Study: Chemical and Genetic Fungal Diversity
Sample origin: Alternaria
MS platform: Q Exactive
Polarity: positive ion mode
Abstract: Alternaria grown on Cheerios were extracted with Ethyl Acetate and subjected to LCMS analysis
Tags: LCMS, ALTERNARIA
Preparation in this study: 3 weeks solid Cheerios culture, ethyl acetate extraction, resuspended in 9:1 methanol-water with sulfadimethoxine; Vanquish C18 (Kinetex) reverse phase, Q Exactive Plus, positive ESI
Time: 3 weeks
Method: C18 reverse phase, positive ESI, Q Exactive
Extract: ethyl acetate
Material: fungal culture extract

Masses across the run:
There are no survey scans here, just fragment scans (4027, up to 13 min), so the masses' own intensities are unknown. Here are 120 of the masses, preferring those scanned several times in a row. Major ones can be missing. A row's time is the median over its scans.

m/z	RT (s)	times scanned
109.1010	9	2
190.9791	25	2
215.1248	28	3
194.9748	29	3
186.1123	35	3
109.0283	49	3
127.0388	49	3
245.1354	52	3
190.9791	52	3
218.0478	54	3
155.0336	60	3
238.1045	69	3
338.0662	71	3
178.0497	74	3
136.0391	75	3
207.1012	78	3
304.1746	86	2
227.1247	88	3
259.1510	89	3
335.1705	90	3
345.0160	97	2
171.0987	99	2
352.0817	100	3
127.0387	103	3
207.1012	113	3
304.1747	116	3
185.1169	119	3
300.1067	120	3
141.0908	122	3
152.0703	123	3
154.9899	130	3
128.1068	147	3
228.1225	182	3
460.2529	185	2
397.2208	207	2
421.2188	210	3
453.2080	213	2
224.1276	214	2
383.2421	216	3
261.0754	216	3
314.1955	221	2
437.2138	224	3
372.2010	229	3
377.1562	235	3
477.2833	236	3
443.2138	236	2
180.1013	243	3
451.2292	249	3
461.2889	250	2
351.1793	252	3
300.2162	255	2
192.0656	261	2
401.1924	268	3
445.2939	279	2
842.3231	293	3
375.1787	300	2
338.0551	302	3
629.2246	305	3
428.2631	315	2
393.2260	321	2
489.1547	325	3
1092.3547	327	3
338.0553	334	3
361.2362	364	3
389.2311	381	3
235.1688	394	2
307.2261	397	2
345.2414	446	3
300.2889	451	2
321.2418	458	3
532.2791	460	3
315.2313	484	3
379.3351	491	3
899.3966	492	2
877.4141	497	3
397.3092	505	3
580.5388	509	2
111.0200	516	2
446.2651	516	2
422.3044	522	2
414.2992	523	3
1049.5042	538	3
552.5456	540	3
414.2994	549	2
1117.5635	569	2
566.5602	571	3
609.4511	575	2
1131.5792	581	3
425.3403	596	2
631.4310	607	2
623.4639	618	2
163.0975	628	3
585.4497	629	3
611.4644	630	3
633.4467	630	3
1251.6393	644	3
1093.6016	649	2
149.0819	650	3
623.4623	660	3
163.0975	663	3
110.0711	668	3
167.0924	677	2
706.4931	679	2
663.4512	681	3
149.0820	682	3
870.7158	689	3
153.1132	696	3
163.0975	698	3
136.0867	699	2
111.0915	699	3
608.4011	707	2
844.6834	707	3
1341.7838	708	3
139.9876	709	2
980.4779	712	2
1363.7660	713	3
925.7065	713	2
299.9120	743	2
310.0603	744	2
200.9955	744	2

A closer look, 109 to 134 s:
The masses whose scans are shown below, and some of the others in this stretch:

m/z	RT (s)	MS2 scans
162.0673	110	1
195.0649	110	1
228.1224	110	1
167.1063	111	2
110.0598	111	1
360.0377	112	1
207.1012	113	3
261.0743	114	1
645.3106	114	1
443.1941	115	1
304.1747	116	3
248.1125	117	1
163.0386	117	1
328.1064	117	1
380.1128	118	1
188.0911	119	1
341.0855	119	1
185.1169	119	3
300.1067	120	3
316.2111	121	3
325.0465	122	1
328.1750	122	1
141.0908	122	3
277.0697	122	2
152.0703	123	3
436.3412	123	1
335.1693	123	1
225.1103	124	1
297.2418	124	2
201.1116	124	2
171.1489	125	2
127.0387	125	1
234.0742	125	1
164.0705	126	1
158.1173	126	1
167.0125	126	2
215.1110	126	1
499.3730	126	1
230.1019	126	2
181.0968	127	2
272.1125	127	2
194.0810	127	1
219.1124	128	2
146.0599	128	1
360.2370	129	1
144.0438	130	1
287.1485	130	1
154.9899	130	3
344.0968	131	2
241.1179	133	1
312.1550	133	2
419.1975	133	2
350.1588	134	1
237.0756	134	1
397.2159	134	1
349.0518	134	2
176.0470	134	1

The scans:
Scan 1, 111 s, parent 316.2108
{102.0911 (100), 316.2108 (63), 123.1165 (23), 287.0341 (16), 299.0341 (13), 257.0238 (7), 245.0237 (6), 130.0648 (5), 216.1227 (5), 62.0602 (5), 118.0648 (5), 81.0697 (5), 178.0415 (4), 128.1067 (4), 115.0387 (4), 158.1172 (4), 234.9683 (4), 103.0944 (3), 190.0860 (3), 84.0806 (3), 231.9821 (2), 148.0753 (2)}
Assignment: Tentatively COC(=O)CCC(=O)OCCN1C(C)(C)CC(O)CC1(C)C or a related isomer (C16H29NO5, [M+H]+).
Possible structures for C16H29NO5 [M+H]+ (probability): COC(=O)CCC(=O)OCCN1C(C)(C)CC(O)CC1(C)C (0.12); C=C(CC(=O)OC)OOCCN1C(C)(C)CC(O)CC1(C)C (0.03); other (0.85)
Fragment ions: 316.2108: C16H30NO5+ precursor; 216.1227: C10H18NO4+ (loss of C6H12O); 130.0648: C9H8N+; 128.1067: C7H14NO+ (loss of C9H16O4); 123.1165: C9H15+ (loss of C7H15NO5); 118.0648: C8H8N+; 115.0387: C5H7O3+; 102.0911: C5H12NO+; 81.0697: C6H9+; 62.0602: C2H8NO+

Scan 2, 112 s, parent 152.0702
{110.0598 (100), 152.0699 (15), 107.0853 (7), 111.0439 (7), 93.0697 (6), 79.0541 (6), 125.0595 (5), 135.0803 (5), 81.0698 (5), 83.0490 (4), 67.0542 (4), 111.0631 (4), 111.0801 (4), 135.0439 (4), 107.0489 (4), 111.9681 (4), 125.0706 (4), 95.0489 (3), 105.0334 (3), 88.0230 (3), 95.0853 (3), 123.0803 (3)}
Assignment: Composition C8H10NO2+; not identified further.
Fragment ions: 152.0699: C8H10NO2+ precursor; 125.0595: C7H9O2+ (loss of HCN); 111.0439: C6H7O2+ (loss of C2H3N); 110.0598: C6H8NO+ (loss of C2H2O); 93.0697: C7H9+ (loss of CHNO2); 83.0490: C5H7O+ (loss of C3H3NO); 81.0698: C6H9+ (loss of C2HNO2); 79.0541: C6H7+ (loss of C2H3NO2)

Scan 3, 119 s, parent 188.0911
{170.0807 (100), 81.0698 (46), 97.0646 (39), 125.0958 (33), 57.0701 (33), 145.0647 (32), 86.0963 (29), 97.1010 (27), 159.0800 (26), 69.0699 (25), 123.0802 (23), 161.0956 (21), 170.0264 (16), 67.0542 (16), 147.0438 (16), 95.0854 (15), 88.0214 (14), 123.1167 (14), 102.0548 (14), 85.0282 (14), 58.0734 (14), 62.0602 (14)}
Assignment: Composition C8H14NO4+; not identified further.
Fragment ions: 170.0807: C8H12NO3+ (loss of H2O); 102.0548: C4H8NO2+ (loss of C4H6O2); 97.1010: C7H13+ (loss of CHNO4); 97.0646: C6H9O+ (loss of C2H5NO3); 95.0854: C7H11+ (loss of CH3NO4); 86.0963: C5H12N+ (loss of C3H2O4); 85.0282: C4H5O2+ (loss of C4H9NO2); 81.0698: C6H9+ (loss of C2H5NO4); 69.0699: C5H9+ (loss of C3H5NO4); 67.0542: C5H7+ (loss of C3H7NO4); 62.0602: C2H8NO+ (loss of C6H6O3); 57.0701: C4H9+ (loss of C4H5NO4)

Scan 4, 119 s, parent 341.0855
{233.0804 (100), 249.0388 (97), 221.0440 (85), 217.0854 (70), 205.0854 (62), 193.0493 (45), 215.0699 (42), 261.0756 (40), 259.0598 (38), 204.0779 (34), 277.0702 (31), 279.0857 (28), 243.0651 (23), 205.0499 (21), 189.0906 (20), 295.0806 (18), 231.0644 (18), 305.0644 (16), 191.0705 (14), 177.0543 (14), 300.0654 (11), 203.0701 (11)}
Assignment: Ion C15H17O9+, likely [M+H]+ of C15H16O9; structure open.
Fragment ions: 305.0644: C15H13O7+ (loss of 2 H2O); 295.0806: C14H15O7+ (loss of CH2O2); 279.0857: C14H15O6+ (loss of CH2O3); 277.0702: C14H13O6+ (loss of CH2O2 + H2O); 261.0756: C14H13O5+ (loss of CH4O4); 259.0598: C14H11O5+; 249.0388: C12H9O6+ (loss of C3H8O3); 243.0651: C14H11O4+; 233.0804: C13H13O4+ (loss of C2H4O5); 231.0644: C13H11O4+ (loss of C2H6O5); 221.0440: C11H9O5+ (loss of C4H8O4); 217.0854: C13H13O3+ (loss of C2H4O6); 215.0699: C13H11O3+ (loss of C2H6O6); 205.0854: C12H13O3+ (loss of C3H4O6); 205.0499: C11H9O4+ (loss of C4H8O5); 204.0779: C12H12O3+•; 203.0701: C12H11O3+ (loss of C3H6O6); 193.0493: C10H9O4+ (loss of C5H8O5); 191.0705: C11H11O3+ (loss of C4H6O6); 189.0906: C12H13O2+ (loss of C3H4O7); 177.0543: C10H9O3+ (loss of C5H8O6)

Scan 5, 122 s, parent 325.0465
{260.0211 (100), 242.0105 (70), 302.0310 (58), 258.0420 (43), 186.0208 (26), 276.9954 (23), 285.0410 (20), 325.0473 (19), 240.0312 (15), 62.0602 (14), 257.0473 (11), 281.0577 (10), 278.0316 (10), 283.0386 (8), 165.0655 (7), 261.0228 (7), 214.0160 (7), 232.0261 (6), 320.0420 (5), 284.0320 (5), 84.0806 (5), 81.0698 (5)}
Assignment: Neutral losses: CO2 to 281.0577. Small ions: 62.0602 C2H8NO+. No confident formula. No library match.

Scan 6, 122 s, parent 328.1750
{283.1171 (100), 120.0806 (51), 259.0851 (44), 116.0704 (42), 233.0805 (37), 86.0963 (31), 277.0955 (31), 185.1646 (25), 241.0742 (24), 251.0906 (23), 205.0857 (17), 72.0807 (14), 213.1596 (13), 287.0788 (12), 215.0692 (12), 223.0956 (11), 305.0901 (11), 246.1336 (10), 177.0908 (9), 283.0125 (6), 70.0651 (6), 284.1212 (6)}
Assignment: Best ion formula, uncertain: C16H26NO6+. A better scan would help confirm this.
Fragment ions: 283.1171: C14H19O6+ (loss of C2H7N); 251.0906: C13H15O5+; 246.1336: C11H20NO5+ (loss of C5H6O); 233.0805: C13H13O4+; 223.0956: C12H15O4+ (loss of C4H11NO2); 215.0692: C13H11O3+; 177.0908: C11H13O2+ (loss of C5H13NO4)

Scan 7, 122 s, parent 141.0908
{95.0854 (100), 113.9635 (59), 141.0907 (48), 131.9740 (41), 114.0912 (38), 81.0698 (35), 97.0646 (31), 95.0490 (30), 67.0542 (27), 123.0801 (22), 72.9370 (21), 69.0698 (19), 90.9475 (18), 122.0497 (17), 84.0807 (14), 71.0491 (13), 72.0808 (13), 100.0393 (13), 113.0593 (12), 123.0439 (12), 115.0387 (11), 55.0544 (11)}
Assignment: Neutral losses: H2O to 123.0801, CH2O2 to 95.0854, C2H6O to 95.0490, C2H4O2 to 81.0698. Small ions: 123.0801 C8H11O+, 113.0593 C6H9O2+, 97.0646 C6H9O+, 95.0854 C7H11+, 95.0490 C6H7O+, 84.0807 C5H10N+, 81.0698 C6H9+, 72.0808 C4H10N+, 71.0491 C4H7O+, 69.0698 C5H9+, 67.0542 C5H7+, 55.0544 C4H7+. No confident formula. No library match.

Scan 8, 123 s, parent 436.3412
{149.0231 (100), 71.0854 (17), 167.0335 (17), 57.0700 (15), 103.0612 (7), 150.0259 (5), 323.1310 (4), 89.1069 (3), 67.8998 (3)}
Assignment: Ion C26H46NO4+, likely [M+NH4]+ of C26H42O4; structure open. Class: Benzene and substituted derivatives.
Possible structures for C26H42O4 [M+NH4]+ (probability): Dinonyl phthalate, CCCCCCCCCOC(=O)c1ccccc1C(=O)OCCCCCCCCC (0.11); Octyl decyl phthalate, CCCCCCCCCCOC(=O)c1ccccc1C(=O)OCCCCCCCC (0.05); 1-O-heptyl 2-O-undecyl benzene-1,2-dicarboxylate, CCCCCCCCCCCOC(=O)c1ccccc1C(=O)OCCCCCCC (0.04); bis(2-ethylheptyl) benzene-1,2-dicarboxylate, CCCCCC(CC)COC(=O)c1ccccc1C(=O)OCC(CC)CCCCC (0.03); other (0.77)
Fragment ions: 167.0335: C8H7O4+; 149.0231: C8H5O3+; 71.0854: C5H11+; 57.0700: C4H9+

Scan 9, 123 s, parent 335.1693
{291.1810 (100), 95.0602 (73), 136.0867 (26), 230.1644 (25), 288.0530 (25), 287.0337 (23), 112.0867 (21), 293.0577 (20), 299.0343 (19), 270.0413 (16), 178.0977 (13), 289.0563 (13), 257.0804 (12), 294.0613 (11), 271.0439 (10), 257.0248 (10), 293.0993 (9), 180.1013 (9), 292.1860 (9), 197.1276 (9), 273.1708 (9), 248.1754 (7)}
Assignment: Small ions: 136.0867 C7H10N3+, 112.0867 C5H10N3+, 95.0602 C5H7N2+. No confident formula. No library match.

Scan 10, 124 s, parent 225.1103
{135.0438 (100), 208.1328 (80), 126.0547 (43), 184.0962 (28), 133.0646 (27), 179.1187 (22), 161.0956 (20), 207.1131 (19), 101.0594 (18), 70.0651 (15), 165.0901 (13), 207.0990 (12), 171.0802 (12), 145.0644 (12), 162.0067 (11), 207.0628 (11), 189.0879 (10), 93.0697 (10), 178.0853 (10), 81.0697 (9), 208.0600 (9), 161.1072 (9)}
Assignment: Neutral losses: H2O to 207.0990, C2H4O2 to 165.0901, CH2O2 + H2O to 161.0956. Small ions: 161.1072 C10H13N2+, 101.0594 C5H9O2+, 93.0697 C7H9+, 81.0697 C6H9+, 70.0651 C4H8N+. Commonly read as 70.0651 (proline immonium), though other structures fit. No confident formula. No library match.

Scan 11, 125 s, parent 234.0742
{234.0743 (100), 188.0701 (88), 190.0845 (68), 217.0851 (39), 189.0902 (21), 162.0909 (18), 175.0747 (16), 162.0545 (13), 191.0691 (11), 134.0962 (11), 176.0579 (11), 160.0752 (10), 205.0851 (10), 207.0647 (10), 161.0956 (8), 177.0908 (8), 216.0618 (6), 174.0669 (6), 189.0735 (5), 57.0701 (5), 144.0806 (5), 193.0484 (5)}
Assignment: Best ion formula, uncertain: C10H13NNaO4+. Another ion of the same compound would help confirm this.

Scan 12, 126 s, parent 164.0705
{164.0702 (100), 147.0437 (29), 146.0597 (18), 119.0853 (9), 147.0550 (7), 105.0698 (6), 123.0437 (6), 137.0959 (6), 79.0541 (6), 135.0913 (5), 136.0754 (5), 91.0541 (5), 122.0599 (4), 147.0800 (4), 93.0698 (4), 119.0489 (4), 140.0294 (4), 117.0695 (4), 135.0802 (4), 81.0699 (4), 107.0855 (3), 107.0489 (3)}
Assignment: Best ion formula, uncertain: C9H10NO2+.
Fragment ions: 164.0702: C9H10NO2+ precursor; 147.0437: C9H7O2+ (loss of NH3); 146.0597: C9H8NO+ (loss of H2O); 136.0754: C8H10NO+ (loss of CO); 123.0437: C7H7O2+ (loss of C2H3N); 122.0599: C7H8NO+ (loss of C2H2O); 119.0489: C8H7O+ (loss of CH3NO); 107.0489: C7H7O+ (loss of C2H3NO); 105.0698: C8H9+ (loss of CHNO2); 93.0698: C7H9+ (loss of C2HNO2); 91.0541: C7H7+ (loss of C2H3NO2); 81.0699: C6H9+ (loss of C3HNO2); 79.0541: C6H7+ (loss of C3H3NO2)

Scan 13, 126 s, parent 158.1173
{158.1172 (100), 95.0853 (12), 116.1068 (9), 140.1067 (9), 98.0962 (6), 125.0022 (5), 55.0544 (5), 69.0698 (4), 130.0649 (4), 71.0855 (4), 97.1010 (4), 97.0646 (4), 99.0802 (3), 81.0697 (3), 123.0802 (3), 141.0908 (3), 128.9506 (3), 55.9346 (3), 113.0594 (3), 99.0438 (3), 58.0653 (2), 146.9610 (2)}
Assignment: Ion C8H16NO2+, likely [M+H]+ of C8H15NO2; structure open.
Fragment ions: 158.1172: C8H16NO2+ precursor; 141.0908: C8H13O2+ (loss of NH3); 140.1067: C8H14NO+ (loss of H2O); 123.0802: C8H11O+ (loss of H2O + NH3); 116.1068: C6H14NO+ (loss of C2H2O); 113.0594: C6H9O2+ (loss of C2H7N); 99.0802: C6H11O+ (loss of C2H5NO); 99.0438: C5H7O2+ (loss of C3H9N); 98.0962: C6H12N+ (loss of C2H4O2); 97.1010: C7H13+ (loss of CH3NO2); 97.0646: C6H9O+ (loss of C2H7NO); 95.0853: C7H11+ (loss of CH5NO2); 81.0697: C6H9+ (loss of C2H7NO2); 71.0855: C5H11+ (loss of C3H5NO2); 69.0698: C5H9+ (loss of C3H7NO2); 58.0653: C3H8N+ (loss of C5H8O2); 55.0544: C4H7+ (loss of C4H9NO2)

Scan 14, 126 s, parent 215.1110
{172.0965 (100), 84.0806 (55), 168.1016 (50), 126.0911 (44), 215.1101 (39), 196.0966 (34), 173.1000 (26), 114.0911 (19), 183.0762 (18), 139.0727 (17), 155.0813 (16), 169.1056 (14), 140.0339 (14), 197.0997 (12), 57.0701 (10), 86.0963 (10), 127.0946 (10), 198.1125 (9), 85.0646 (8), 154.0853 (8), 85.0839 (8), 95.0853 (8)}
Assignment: Best ion formula, uncertain: C10H16NO4+. What was isolated is the M+1 isotope of that ion.

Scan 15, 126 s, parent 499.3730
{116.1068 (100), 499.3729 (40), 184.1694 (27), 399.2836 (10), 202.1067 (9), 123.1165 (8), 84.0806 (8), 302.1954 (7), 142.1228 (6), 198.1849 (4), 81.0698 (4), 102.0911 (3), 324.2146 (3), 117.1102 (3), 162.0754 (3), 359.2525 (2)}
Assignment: Ion C27H51N2O6+, likely [M+H]+ of C27H50N2O6; structure open.
Fragment ions: 499.3729: C27H51N2O6+ precursor; 399.2836: C21H39N2O5+ (loss of C6H12O); 302.1954: C15H28NO5+ (loss of C12H23NO); 202.1067: C9H16NO4+; 184.1694: C11H22NO+; 142.1228: C8H16NO+; 123.1165: C9H15+; 116.1068: C6H14NO+; 84.0806: C5H10N+

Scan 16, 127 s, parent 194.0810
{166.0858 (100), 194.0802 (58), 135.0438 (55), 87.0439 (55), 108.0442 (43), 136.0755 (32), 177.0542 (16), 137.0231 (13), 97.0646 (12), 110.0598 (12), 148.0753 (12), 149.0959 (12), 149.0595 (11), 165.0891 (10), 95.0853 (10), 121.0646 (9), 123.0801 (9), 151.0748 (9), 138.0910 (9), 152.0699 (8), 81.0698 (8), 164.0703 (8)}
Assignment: Composition C10H12NO3+; not identified further.
Fragment ions: 194.0802: C10H12NO3+ precursor; 177.0542: C10H9O3+ (loss of NH3); 166.0858: C9H12NO2+ (loss of CO); 164.0703: C9H10NO2+ (loss of CH2O); 152.0699: C8H10NO2+ (loss of C2H2O); 151.0748: C9H11O2+ (loss of HNCO); 149.0595: C9H9O2+ (loss of CH3NO); 148.0753: C9H10NO+ (loss of CH2O2); 138.0910: C8H12NO+ (loss of C2O2); 137.0231: C7H5O3+ (loss of C3H7N); 136.0755: C8H10NO+ (loss of C2H2O2); 135.0438: C8H7O2+ (loss of C2H5NO); 123.0801: C8H11O+ (loss of C2HNO2); 121.0646: C8H9O+ (loss of C2H3NO2); 110.0598: C6H8NO+ (loss of C4H4O2); 108.0442: C6H6NO+ (loss of C4H6O2); 97.0646: C6H9O+ (loss of C4H3NO2); 95.0853: C7H11+ (loss of C3HNO3); 87.0439: C4H7O2+ (loss of C6H5NO); 81.0698: C6H9+ (loss of C4H3NO3)

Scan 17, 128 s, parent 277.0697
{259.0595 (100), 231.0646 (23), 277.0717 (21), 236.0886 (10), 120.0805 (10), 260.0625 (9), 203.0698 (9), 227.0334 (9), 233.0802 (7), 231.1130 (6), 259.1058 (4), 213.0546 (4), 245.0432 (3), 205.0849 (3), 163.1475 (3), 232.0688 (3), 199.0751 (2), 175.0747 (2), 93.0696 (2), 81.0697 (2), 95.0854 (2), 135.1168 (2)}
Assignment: Ion C14H13O6+, likely [M+H]+ of C14H12O6; structure open.
Fragment ions: 277.0717: C14H13O6+ precursor; 259.0595: C14H11O5+ (loss of H2O); 233.0802: C13H13O4+ (loss of CO2); 231.0646: C13H11O4+ (loss of CH2O2); 227.0334: C13H7O4+; 203.0698: C12H11O3+ (loss of C2H2O3)

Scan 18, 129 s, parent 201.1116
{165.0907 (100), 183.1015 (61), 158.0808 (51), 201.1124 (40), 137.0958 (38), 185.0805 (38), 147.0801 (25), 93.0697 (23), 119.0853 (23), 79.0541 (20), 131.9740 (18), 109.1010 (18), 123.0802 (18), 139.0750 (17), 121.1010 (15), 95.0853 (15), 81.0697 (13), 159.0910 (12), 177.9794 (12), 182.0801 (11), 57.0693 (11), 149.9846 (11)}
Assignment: Ion C10H17O4+, likely [M+H]+ of C10H16O4; structure open.
Fragment ions: 201.1124: C10H17O4+ precursor; 185.0805: C9H13O4+ (loss of CH4); 183.1015: C10H15O3+ (loss of H2O); 165.0907: C10H13O2+ (loss of 2 H2O); 147.0801: C10H11O+ (loss of 3 H2O); 139.0750: C8H11O2+ (loss of C2H6O2); 137.0958: C9H13O+ (loss of CH2O2 + H2O); 123.0802: C8H11O+ (loss of C2H6O3); 119.0853: C9H11+; 109.1010: C8H13+ (loss of C2H4O4); 95.0853: C7H11+ (loss of C3H6O4); 93.0697: C7H9+ (loss of C3H8O4); 81.0697: C6H9+ (loss of C4H8O4); 79.0541: C6H7+ (loss of C4H10O4); 57.0693: C4H9+ (loss of C6H8O4)

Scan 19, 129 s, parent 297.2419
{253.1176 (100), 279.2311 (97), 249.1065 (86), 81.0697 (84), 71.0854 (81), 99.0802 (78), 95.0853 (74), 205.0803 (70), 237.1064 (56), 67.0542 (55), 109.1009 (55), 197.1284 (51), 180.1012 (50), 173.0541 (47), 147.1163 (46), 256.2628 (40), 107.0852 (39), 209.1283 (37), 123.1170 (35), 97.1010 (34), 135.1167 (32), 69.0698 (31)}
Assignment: Composition C18H33O3+; not identified further. Class: Fatty Acyls.
Fragment ions: 279.2311: C18H31O2+ (loss of H2O); 147.1163: C11H15+; 135.1167: C10H15+ (loss of C8H18O3); 123.1170: C9H15+ (loss of C9H18O3); 109.1009: C8H13+ (loss of C10H20O3); 107.0852: C8H11+ (loss of C10H22O3); 99.0802: C6H11O+ (loss of C12H22O2); 97.1010: C7H13+; 95.0853: C7H11+; 81.0697: C6H9+; 71.0854: C5H11+; 69.0698: C5H9+; 67.0542: C5H7+

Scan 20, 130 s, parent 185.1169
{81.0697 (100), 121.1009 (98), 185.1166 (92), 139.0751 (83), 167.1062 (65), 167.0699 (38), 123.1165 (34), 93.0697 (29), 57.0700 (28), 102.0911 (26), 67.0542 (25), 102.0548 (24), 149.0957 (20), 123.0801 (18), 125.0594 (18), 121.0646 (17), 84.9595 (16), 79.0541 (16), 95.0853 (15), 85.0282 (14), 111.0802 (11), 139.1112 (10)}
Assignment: Ion C10H17O3+, likely [M+H]+ of C10H16O3; structure open.
Fragment ions: 185.1166: C10H17O3+ precursor; 167.1062: C10H15O2+ (loss of H2O); 149.0957: C10H13O+ (loss of 2 H2O); 139.1112: C9H15O+ (loss of CH2O2); 139.0751: C8H11O2+ (loss of C2H6O); 125.0594: C7H9O2+ (loss of C3H8O); 123.1165: C9H15+ (loss of CH2O3); 123.0801: C8H11O+ (loss of C2H6O2); 121.0646: C8H9O+; 111.0802: C7H11O+ (loss of C3H6O2); 95.0853: C7H11+ (loss of C3H6O3); 93.0697: C7H9+ (loss of C3H8O3); 85.0282: C4H5O2+ (loss of C6H12O); 81.0697: C6H9+ (loss of C4H8O3); 79.0541: C6H7+ (loss of C4H10O3); 67.0542: C5H7+ (loss of C5H10O3); 57.0700: C4H9+ (loss of C6H8O3)

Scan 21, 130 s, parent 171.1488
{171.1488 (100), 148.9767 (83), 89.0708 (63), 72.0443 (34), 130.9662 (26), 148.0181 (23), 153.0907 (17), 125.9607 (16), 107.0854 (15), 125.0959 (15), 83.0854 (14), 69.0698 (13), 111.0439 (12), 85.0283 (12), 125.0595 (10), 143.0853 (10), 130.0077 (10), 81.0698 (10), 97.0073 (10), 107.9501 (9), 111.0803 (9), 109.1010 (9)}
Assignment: Best ion formula, uncertain: C9H19N2O+.

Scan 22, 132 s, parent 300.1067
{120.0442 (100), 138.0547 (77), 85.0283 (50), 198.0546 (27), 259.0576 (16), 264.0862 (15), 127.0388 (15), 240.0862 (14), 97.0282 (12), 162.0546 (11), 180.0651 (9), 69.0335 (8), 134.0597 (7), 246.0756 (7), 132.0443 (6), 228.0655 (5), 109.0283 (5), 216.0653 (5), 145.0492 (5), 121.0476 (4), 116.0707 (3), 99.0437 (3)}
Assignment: Ion C13H18NO7+, likely [M+H]+ of C13H17NO7; structure open.
Possible structures for C13H17NO7 [M+H]+ (probability): O=C(O)c1ccccc1NC1OC(CO)C(O)C(O)C1O (0.36); anthraniloyl-O-glucose, Nc1ccccc1C(=O)OC1OC(CO)C(O)C(O)C1O (0.05); other (0.59)
Fragment ions: 264.0862: C13H14NO5+ (loss of 2 H2O); 246.0756: C13H12NO4+ (loss of 3 H2O); 240.0862: C11H14NO5+ (loss of C2H4O2); 228.0655: C13H10NO3+; 216.0653: C12H10NO3+; 198.0546: C12H8NO2+; 180.0651: C9H10NO3+ (loss of C4H8O4); 162.0546: C9H8NO2+ (loss of C4H10O5); 145.0492: C6H9O4+ (loss of C7H9NO3); 138.0547: C7H8NO2+ (loss of C6H10O5); 134.0597: C8H8NO+ (loss of C5H10O6); 132.0443: C8H6NO+ (loss of C5H12O6); 127.0388: C6H7O3+ (loss of C7H11NO4); 120.0442: C7H6NO+ (loss of C6H12O6); 109.0283: C6H5O2+ (loss of C7H13NO5); 97.0282: C5H5O2+; 85.0283: C4H5O2+; 69.0335: C4H5O+

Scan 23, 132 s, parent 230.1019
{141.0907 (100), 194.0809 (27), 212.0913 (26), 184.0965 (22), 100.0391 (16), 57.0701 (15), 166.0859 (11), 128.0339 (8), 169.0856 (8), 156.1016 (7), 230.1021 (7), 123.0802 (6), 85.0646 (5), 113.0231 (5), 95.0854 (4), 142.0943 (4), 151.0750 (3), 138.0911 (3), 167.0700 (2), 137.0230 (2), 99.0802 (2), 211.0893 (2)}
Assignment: Ion C10H16NO5+, likely [M+H]+ of C10H15NO5; structure open.
Fragment ions: 230.1021: C10H16NO5+ precursor; 212.0913: C10H14NO4+ (loss of H2O); 194.0809: C10H12NO3+ (loss of 2 H2O); 184.0965: C9H14NO3+ (loss of CH2O2); 169.0856: C9H13O3+ (loss of CH3NO2); 166.0859: C9H12NO2+ (loss of CH2O2 + H2O); 156.1016: C8H14NO2+ (loss of C2H2O3); 141.0907: C8H13O2+ (loss of C2H3NO3); 128.0339: C5H6NO3+ (loss of C5H10O2); 123.0802: C8H11O+ (loss of C2H5NO4); 113.0231: C5H5O3+ (loss of C5H11NO2); 100.0391: C4H6NO2+ (loss of C6H10O3); 95.0854: C7H11+ (loss of C3H5NO5); 85.0646: C5H9O+ (loss of C5H7NO4); 57.0701: C4H9+ (loss of C6H7NO5)

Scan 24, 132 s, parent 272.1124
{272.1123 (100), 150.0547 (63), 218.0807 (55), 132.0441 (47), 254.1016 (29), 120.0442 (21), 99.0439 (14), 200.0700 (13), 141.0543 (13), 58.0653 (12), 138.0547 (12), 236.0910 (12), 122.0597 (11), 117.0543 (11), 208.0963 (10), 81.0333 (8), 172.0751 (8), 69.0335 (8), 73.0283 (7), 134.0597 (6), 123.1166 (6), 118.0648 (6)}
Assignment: Tentatively O=C(O)c1ccccc1NCC(O)C(O)C(O)CO (C12H17NO6, [M+H]+). Class: Benzene and substituted derivatives.
Possible structures for C12H17NO6 [M+H]+ (probability): O=C(O)c1ccccc1NCC(O)C(O)C(O)CO (0.70); other (0.30)
Fragment ions: 272.1123: C12H18NO6+ precursor; 254.1016: C12H16NO5+ (loss of H2O); 236.0910: C12H14NO4+ (loss of 2 H2O); 218.0807: C12H12NO3+ (loss of 3 H2O); 208.0963: C11H14NO3+ (loss of CH2O2 + H2O); 200.0700: C12H10NO2+; 172.0751: C11H10NO+; 150.0547: C8H8NO2+ (loss of C4H10O4); 141.0543: C7H9O3+ (loss of C5H9NO3); 138.0547: C7H8NO2+ (loss of C5H10O4); 134.0597: C8H8NO+ (loss of C4H10O5); 132.0441: C8H6NO+; 123.1166: C9H15+ (loss of C3H3NO6); 122.0597: C7H8NO+ (loss of C5H10O5); 120.0442: C7H6NO+ (loss of C5H12O5); 118.0648: C8H8N+ (loss of C4H10O6); 117.0543: C5H9O3+ (loss of C7H9NO3); 99.0439: C5H7O2+ (loss of C7H11NO4); 81.0333: C5H5O+ (loss of C7H13NO5); 73.0283: C3H5O2+ (loss of C9H13NO4); 69.0335: C4H5O+; 58.0653: C3H8N+

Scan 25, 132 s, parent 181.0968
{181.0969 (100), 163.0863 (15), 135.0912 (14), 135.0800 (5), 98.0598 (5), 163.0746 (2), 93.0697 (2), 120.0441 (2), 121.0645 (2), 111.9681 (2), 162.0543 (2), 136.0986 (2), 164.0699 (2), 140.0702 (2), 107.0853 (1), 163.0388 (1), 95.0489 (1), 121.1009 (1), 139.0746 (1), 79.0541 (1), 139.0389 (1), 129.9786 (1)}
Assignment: Composition C9H13N2O2+; not identified further.
Fragment ions: 181.0969: C9H13N2O2+ precursor; 164.0699: C9H10NO2+ (loss of NH3); 163.0863: C9H11N2O+ (loss of H2O); 140.0702: C7H10NO2+ (loss of C2H3N); 139.0746: C8H11O2+ (loss of CH2N2); 136.0986: C8H12N2+•; 135.0912: C8H11N2+ (loss of CH2O2); 121.0645: C8H9O+ (loss of CH4N2O); 120.0441: C7H6NO+ (loss of C2H7NO); 107.0853: C8H11+ (loss of CH2N2O2); 98.0598: C5H8NO+ (loss of C4H5NO); 95.0489: C6H7O+ (loss of C3H6N2O); 93.0697: C7H9+ (loss of C2H4N2O2); 79.0541: C6H7+ (loss of C3H6N2O2)

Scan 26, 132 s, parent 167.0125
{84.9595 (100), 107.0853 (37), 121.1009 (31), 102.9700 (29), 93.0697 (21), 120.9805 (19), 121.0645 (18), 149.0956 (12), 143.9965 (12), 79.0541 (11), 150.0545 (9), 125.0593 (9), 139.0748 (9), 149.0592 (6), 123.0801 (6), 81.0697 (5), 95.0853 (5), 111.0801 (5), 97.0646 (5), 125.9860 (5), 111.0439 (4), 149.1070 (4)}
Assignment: Probably not a sample metabolite as such: calcium adduct ion, CaC5H7N2O2+. A better scan would help confirm this.

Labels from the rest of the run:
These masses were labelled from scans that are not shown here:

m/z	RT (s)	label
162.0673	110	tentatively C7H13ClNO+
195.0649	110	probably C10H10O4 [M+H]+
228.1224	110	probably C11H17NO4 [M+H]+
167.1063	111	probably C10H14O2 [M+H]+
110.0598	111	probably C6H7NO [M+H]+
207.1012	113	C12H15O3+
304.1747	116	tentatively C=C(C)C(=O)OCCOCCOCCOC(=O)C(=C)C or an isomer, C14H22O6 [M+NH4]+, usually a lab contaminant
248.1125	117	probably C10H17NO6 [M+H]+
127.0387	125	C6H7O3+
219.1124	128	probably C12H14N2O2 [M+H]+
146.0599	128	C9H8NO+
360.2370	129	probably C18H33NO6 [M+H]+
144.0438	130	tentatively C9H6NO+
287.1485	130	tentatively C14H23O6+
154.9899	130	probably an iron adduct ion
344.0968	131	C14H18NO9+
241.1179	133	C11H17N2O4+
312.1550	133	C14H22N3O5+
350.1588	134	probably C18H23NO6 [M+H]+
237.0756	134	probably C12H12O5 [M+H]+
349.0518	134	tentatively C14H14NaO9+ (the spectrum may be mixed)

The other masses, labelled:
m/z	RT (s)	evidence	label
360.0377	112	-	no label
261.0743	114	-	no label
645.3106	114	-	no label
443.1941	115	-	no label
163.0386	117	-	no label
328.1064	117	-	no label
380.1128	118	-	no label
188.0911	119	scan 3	C8H14NO4+
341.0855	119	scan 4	probably C15H16O9 [M+H]+
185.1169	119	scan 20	probably C10H16O3 [M+H]+
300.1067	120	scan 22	probably C13H17NO7 [M+H]+
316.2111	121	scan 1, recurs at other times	tentatively COC(=O)CCC(=O)OCCN1C(C)(C)CC(O)CC1(C)C or an isomer, C16H29NO5 [M+H]+, usually a lab contaminant (perhaps background, or a peak's tail)
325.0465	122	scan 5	no label
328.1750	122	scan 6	tentatively C16H26NO6+
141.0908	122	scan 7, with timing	probably [M+H-NH3]+ of the molecule that gives 158.1173 (C8H15NO2)
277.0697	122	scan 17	probably C14H12O6 [M+H]+
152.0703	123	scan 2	C8H10NO2+
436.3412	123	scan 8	probably C26H42O4 [M+NH4]+
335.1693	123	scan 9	no label
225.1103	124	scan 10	no label
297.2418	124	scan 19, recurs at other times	C18H33O3+ (perhaps background, or a peak's tail)
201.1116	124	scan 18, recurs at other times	probably C10H16O4 [M+H]+ (perhaps background, or a peak's tail)
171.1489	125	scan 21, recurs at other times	tentatively C9H19N2O+ (perhaps background, or a peak's tail)
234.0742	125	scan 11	tentatively C10H13NNaO4+
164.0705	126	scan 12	tentatively C9H10NO2+
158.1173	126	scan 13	probably C8H15NO2 [M+H]+
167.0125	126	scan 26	probably a calcium adduct ion
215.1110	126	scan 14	perhaps an isotope peak of C10H16NO4+
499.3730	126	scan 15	probably C27H50N2O6 [M+H]+
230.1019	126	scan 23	probably C10H15NO5 [M+H]+
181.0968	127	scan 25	C9H13N2O2+
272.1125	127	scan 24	tentatively O=C(O)c1ccccc1NCC(O)C(O)C(O)CO, C12H17NO6 [M+H]+
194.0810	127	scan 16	C10H12NO3+
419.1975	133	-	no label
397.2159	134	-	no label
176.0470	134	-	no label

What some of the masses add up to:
- At 126 s, 2 masses probably come from one molecule, C8H15NO2: 158.1173 [M+H]+ and 141.0908 [M+H-NH3]+.